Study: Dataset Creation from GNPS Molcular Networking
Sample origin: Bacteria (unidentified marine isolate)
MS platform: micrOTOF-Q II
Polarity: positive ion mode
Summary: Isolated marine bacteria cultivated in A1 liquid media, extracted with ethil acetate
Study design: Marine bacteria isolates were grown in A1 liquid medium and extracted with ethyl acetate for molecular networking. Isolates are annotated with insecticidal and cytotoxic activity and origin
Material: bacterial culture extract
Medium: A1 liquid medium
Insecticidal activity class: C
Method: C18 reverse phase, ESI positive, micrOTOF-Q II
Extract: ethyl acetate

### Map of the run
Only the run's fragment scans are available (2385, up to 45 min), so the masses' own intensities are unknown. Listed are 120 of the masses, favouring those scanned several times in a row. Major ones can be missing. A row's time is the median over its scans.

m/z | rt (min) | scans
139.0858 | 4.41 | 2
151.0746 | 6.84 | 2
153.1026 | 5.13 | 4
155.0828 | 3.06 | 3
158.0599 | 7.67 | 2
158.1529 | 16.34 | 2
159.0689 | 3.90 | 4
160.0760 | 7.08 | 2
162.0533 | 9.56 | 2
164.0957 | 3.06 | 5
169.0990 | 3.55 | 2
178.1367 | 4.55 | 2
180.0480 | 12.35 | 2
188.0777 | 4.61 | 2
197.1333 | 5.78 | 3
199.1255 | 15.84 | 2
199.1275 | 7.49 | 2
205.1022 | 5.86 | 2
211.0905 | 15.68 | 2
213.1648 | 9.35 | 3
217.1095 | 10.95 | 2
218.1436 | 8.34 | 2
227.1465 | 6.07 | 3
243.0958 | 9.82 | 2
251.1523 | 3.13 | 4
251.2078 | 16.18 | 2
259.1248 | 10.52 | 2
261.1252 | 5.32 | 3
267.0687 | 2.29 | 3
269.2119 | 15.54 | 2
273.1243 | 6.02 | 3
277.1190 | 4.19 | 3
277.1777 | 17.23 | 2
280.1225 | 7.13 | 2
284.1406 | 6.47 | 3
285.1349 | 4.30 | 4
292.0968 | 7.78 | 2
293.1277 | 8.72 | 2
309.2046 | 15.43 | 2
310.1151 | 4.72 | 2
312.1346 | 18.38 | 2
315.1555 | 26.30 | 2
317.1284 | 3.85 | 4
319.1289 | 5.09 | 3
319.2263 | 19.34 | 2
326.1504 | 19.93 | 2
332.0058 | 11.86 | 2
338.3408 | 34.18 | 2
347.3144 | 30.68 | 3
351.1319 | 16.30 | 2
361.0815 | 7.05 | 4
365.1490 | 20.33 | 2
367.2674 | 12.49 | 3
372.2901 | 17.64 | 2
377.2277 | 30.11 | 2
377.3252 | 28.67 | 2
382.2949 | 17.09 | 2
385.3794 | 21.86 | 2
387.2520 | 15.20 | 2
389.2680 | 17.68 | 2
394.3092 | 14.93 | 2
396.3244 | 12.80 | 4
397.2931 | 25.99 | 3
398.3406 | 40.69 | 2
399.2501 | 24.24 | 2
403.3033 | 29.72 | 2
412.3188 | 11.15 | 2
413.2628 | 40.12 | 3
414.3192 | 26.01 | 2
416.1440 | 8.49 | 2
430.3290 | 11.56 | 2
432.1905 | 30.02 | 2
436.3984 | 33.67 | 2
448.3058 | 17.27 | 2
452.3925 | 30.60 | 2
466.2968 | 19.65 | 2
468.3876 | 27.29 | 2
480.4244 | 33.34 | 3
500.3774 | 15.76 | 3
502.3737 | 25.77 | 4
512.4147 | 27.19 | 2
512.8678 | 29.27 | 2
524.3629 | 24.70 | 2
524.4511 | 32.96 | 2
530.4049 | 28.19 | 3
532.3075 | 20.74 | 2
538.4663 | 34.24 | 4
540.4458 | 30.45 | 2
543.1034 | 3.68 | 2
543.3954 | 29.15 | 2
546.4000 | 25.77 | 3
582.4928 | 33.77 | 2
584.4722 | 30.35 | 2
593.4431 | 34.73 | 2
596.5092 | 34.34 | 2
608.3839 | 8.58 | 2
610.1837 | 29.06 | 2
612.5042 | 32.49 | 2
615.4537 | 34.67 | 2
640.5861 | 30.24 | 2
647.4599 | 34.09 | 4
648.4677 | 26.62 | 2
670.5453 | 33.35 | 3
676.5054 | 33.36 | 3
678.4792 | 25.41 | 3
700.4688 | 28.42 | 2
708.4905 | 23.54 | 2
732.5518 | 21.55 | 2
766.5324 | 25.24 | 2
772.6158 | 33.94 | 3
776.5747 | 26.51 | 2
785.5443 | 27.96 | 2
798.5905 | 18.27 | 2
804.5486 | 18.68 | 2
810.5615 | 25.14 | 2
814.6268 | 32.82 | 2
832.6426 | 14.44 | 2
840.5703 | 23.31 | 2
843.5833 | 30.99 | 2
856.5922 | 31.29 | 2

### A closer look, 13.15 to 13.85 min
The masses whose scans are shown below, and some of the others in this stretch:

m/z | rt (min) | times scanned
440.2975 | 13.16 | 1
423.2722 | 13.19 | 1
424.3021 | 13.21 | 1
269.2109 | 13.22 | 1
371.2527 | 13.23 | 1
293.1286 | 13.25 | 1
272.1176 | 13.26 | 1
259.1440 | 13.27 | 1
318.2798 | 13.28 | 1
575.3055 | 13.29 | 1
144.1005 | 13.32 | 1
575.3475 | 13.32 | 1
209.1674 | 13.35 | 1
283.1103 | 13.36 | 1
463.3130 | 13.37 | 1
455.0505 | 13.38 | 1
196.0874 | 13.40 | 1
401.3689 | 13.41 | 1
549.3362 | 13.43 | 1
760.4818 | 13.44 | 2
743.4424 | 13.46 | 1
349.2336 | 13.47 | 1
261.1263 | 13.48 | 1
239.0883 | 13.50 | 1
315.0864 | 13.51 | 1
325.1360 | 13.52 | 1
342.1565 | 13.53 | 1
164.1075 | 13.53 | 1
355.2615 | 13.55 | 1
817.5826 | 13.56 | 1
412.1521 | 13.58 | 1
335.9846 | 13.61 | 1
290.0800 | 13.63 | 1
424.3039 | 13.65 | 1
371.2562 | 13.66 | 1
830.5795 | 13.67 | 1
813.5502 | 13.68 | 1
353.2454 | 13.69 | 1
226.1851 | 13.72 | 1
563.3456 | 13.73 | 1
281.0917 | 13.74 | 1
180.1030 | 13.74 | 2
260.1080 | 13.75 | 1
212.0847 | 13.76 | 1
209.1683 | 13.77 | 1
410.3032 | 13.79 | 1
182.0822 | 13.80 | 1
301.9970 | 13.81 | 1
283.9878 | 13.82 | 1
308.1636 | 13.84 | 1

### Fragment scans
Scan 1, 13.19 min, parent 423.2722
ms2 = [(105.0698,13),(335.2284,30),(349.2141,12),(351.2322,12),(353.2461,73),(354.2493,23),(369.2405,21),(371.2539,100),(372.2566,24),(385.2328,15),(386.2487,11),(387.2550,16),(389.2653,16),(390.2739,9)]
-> Ion formula probably C24H39O6+. Some main peaks are unassigned, so the spectrum may be mixed.

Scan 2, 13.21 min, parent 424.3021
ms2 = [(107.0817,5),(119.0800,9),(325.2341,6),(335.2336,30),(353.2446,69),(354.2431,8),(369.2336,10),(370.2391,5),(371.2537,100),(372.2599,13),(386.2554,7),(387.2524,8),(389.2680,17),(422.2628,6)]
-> C24H42NO5+; most likely C24H38O5 as [M+NH4]+. No structure assigned. Estimated probability 0.93. Class: Steroids and steroid derivatives.
Assigned peaks: m/z 325.2341 C19H33O4+ (loss of C5H9NO) | m/z 335.2336 C24H31O+ | m/z 353.2446 C24H33O2+ | m/z 354.2431 C23H32NO2+ | m/z 371.2537 C24H35O3+ (loss of 2 H2O + NH3) | m/z 389.2680 C24H37O4+ (loss of H2O + NH3)

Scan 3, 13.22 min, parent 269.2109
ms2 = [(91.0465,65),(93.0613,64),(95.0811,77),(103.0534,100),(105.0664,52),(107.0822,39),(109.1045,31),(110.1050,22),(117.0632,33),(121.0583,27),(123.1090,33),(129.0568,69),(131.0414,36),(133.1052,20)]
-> Ion formula probably C16H29O3+. Some main peaks are unassigned, so the spectrum may be mixed.

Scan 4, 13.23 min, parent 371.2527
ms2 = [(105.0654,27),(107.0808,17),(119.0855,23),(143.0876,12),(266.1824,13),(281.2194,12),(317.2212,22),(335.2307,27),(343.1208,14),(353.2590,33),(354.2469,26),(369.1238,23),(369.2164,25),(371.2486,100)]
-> Losses from the precursor: 2 H2O to 335.2307, 3 H2O to 317.2212. Low-mass fragments fit 119.0855 C9H11+.

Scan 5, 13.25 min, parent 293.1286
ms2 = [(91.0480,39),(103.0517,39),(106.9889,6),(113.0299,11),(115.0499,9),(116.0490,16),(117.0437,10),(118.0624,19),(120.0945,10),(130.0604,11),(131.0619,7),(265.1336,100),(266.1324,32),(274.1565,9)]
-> Losses from the precursor: CO to 265.1336. Low-mass fragments fit 117.0437 C7H5N2+, 116.0490 C8H6N+.

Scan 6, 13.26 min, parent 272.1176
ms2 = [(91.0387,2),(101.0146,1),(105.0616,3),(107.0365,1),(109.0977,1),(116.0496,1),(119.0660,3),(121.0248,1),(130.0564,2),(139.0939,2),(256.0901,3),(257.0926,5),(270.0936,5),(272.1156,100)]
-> Low-mass fragments fit 116.0496 C8H6N+, 91.0387 C3H7O3+.

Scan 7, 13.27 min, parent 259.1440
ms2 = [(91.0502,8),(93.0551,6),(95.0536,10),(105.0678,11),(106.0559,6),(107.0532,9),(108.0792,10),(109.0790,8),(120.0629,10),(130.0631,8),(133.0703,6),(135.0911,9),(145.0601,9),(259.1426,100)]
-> C15H19N2O2+; most likely C15H18N2O2 as [M+H]+. No structure assigned.

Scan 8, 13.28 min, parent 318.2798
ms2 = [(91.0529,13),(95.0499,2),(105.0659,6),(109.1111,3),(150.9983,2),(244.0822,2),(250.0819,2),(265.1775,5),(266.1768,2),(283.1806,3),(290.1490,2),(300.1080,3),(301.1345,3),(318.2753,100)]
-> Ion formula probably C21H36NO+.

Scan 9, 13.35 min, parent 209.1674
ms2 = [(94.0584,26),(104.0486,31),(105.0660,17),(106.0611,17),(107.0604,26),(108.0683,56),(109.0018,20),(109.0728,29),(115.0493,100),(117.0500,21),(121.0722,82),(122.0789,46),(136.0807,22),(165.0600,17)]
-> Unassigned.

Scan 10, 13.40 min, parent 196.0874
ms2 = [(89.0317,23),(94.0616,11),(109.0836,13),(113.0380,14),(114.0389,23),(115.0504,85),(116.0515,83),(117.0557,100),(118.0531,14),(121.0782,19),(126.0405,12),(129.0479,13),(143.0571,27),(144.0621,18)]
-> Low-mass fragments fit 113.0380 C9H5+.

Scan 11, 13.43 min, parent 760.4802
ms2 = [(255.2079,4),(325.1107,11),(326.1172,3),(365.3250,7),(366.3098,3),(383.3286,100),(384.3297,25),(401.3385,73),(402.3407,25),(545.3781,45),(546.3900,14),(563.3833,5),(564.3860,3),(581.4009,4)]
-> C39H70NO13+; most likely C39H66O13 as [M+NH4]+. No structure assigned. Estimated probability 0.95. Class: Steroids and steroid derivatives.
Assigned peaks: m/z 255.2079 C19H27+ | m/z 325.1107 C12H21O10+ | m/z 383.3286 C27H43O+ | m/z 401.3385 C27H45O2+ | m/z 546.3900 C33H54O6+• | m/z 581.4009 C33H57O8+

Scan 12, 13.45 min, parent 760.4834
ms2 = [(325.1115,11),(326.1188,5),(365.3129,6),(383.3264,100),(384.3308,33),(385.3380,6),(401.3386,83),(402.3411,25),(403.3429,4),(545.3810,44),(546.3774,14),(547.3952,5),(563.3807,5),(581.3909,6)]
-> C39H70NO13+; most likely C39H66O13 as [M+NH4]+. No structure assigned. Estimated probability 0.94. Class: Steroids and steroid derivatives.
Assigned peaks: m/z 325.1115 C12H21O10+ | m/z 383.3264 C27H43O+ | m/z 401.3386 C27H45O2+ | m/z 547.3952 C33H55O6+

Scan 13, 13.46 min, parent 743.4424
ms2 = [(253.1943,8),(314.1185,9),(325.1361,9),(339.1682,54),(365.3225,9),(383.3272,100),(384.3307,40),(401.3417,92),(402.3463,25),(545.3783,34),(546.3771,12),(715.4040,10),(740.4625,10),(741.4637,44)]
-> Losses from the precursor: C2H4 to 715.4040.

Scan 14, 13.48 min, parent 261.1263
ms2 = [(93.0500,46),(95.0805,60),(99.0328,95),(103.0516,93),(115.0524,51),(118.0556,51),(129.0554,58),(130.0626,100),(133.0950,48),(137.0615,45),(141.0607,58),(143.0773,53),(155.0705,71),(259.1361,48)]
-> No annotation.

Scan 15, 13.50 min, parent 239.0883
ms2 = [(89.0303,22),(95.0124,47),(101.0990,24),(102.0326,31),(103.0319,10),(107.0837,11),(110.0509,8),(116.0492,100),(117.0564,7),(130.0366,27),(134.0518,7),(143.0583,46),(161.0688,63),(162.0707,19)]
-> Low-mass fragments fit 116.0492 C8H6N+.

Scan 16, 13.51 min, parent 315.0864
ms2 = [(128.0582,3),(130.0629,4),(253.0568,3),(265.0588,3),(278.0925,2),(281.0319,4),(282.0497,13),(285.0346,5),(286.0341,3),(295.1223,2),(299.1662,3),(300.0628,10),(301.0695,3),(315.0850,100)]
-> C17H15O6+; most likely C17H14O6 as [M+H]+. No structure assigned.

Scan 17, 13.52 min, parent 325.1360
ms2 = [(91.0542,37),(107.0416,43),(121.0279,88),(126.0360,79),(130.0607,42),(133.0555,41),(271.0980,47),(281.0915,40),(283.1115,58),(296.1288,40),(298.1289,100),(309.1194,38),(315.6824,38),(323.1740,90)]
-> Low-mass fragments fit 91.0542 C7H7+. Commonly read as 91.0542 (benzyl or tropylium), though other structures fit.

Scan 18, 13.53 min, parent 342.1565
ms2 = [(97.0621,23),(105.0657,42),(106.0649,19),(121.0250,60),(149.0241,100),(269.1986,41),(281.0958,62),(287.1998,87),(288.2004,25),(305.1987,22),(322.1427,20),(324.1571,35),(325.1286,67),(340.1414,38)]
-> Losses from the precursor: NH3 to 325.1286. Low-mass fragments fit 106.0649 C7H8N+.

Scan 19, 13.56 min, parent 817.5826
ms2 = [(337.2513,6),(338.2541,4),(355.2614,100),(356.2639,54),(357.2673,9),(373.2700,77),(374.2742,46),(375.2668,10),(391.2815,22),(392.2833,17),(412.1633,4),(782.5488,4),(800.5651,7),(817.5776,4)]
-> The ion is C48H81O10+. Estimated probability 1.00. Class: Steroids and steroid derivatives.
Assigned peaks: m/z 337.2513 C24H33O+ | m/z 355.2614 C24H35O2+ | m/z 373.2700 C24H37O3+ | m/z 375.2668 C27H35O+ | m/z 391.2815 C24H39O4+ | m/z 817.5776 C48H81O10+ precursor

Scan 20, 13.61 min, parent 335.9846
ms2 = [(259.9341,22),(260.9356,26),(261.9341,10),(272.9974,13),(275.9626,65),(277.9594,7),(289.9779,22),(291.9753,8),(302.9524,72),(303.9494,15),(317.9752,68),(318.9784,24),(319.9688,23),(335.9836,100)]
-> Reads as inorganic or metal-containing ion. Estimated probability 0.80.

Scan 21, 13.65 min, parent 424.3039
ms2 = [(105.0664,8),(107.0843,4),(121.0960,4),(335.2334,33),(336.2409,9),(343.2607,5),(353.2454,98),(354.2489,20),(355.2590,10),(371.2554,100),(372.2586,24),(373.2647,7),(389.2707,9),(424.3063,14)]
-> C24H42NO5+; most likely C24H38O5 as [M+NH4]+. No structure assigned. Estimated probability 0.95. Class: Steroids and steroid derivatives.
Assigned peaks: m/z 107.0843 C8H11+ | m/z 335.2334 C24H31O+ | m/z 343.2607 C23H35O2+ | m/z 353.2454 C24H33O2+ | m/z 371.2554 C24H35O3+ (loss of 2 H2O + NH3) | m/z 424.3063 C24H42NO5+ precursor

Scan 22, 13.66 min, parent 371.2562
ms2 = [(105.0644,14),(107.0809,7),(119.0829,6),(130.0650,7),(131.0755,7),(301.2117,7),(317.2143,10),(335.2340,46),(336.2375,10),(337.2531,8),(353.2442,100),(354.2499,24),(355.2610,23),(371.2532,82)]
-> Losses from the precursor: H2O to 353.2442, 2 H2O to 335.2340. Low-mass fragments fit 130.0650 C9H8N+, 105.0644 C3H9N2O2+.

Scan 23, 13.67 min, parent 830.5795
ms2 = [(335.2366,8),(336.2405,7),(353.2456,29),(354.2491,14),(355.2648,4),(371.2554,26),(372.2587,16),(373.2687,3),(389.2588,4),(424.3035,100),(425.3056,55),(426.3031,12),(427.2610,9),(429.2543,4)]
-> Appears at about the same time as scan 21, and the two masses fit one molecule, C24H38O5, as [M+NH4]+ there and [2M+NH4]+ here. So this ion is probably C48H80NO10+.
Assigned peaks: m/z 335.2366 C24H31O+ | m/z 353.2456 C24H33O2+ | m/z 371.2554 C24H35O3+ | m/z 424.3035 C24H42NO5+ | m/z 426.3031 C20H44NO8+ | m/z 427.2610 C30H35O2+ | m/z 429.2543 C33H33+

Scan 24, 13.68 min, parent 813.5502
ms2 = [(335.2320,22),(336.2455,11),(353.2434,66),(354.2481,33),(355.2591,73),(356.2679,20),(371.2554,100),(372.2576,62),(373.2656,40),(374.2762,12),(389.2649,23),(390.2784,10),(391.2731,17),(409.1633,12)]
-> Appears at about the same time as scan 21, and the two masses fit one molecule, C24H38O5, as [M+NH4]+ there and [2M+H]+ here. The ion is then C48H77O10+.
Assigned peaks: m/z 336.2455 C24H32O+• | m/z 353.2434 C24H33O2+ | m/z 355.2591 C24H35O2+ | m/z 356.2679 C24H36O2+• | m/z 371.2554 C24H35O3+ | m/z 389.2649 C24H37O4+ | m/z 409.1633 C24H25O6+

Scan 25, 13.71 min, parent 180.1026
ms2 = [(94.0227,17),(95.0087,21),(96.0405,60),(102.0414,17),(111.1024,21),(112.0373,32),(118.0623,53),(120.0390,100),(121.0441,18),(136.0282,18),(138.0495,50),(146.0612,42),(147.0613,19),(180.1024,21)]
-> C10H14NO2+; most likely C10H13NO2 as [M+H]+. No structure assigned. Some main peaks are unassigned, so the spectrum may be mixed.

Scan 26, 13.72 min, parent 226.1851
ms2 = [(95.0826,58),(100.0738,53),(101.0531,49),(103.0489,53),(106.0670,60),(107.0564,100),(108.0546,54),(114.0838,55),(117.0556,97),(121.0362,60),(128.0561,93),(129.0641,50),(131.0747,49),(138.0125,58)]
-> No annotation.

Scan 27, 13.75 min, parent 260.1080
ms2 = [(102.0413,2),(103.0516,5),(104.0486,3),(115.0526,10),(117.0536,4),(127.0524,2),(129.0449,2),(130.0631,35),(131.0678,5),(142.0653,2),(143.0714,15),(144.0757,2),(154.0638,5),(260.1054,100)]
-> Low-mass fragments fit 142.0653 C10H8N+, 117.0536 C5H9O3+, 104.0486 C7H6N+.

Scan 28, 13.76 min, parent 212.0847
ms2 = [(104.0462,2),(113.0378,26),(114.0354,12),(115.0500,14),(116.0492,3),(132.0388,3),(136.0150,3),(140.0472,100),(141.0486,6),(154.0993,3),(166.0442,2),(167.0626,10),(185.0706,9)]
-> Losses from the precursor: CH3NO to 167.0626.

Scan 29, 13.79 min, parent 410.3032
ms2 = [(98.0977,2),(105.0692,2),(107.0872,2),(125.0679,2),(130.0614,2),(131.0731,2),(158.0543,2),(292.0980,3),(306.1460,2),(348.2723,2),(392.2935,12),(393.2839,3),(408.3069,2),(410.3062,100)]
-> Candidate ion formulas, none certain: C20H45NO5P+, score 0.28. Low-mass fragments fit 105.0692 C8H9+.

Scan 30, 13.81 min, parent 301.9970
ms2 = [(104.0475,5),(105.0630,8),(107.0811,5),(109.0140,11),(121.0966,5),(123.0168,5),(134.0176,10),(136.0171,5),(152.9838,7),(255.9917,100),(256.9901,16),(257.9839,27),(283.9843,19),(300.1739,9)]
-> Losses from the precursor: H2O to 283.9843, CH2O2 to 255.9917.

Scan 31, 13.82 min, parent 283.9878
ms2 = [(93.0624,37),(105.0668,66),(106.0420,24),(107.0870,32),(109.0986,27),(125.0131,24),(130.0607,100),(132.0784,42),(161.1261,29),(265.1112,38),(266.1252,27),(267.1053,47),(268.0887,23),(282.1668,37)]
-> Ion formula probably C12H8Cl2NO3+. Some main peaks are unassigned, so the spectrum may be mixed.

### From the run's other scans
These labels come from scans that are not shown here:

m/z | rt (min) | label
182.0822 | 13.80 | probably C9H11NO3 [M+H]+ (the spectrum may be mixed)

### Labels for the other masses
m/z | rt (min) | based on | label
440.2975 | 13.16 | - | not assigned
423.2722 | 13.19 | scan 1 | tentatively C24H39O6+ (the spectrum may be mixed)
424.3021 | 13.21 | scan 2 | probably C24H38O5 [M+NH4]+
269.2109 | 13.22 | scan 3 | tentatively C16H29O3+ (the spectrum may be mixed)
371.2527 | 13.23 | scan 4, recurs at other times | not assigned (perhaps background, or a peak's tail)
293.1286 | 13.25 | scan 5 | not assigned
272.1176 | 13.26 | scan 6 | not assigned
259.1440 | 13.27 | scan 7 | probably C15H18N2O2 [M+H]+
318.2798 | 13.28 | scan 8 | tentatively C21H36NO+
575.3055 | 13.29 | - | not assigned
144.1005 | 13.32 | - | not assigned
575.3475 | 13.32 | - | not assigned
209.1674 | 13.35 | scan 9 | not assigned
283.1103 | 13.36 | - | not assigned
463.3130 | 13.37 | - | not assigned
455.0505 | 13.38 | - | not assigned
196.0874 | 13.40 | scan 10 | not assigned
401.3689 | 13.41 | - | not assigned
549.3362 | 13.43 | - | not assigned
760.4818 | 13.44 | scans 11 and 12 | probably C39H66O13 [M+NH4]+
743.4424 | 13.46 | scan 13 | not assigned
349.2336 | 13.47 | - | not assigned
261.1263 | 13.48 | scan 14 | not assigned
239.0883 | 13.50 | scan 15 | not assigned
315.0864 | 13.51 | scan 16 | probably C17H14O6 [M+H]+
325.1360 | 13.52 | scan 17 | not assigned
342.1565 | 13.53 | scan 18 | not assigned
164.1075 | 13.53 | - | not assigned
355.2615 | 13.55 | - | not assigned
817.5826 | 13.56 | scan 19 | C48H81O10+
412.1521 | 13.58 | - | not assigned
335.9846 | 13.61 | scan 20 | probably an inorganic or metal-containing ion
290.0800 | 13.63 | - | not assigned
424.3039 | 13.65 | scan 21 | probably C24H38O5 [M+NH4]+
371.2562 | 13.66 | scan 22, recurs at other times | not assigned (perhaps background, or a peak's tail)
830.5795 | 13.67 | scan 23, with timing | probably [2M+NH4]+ of the molecule that gives 424.3039 (C24H38O5)
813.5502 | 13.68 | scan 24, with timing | probably [2M+H]+ of the molecule that gives 424.3039 (C24H38O5)
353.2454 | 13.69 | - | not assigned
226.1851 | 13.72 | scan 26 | not assigned
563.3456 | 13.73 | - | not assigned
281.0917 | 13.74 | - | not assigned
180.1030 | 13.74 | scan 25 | probably C10H13NO2 [M+H]+ (the spectrum may be mixed)
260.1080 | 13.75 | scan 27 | not assigned
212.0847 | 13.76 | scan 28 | not assigned
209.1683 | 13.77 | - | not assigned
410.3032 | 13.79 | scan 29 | not assigned
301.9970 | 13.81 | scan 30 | not assigned
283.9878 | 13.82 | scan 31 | tentatively C12H8Cl2NO3+ (the spectrum may be mixed)
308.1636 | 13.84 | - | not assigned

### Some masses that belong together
- At 13.65 min, 3 masses probably come from one molecule, C24H38O5: 424.3039 [M+NH4]+, 813.5502 [2M+H]+ and 830.5795 [2M+NH4]+.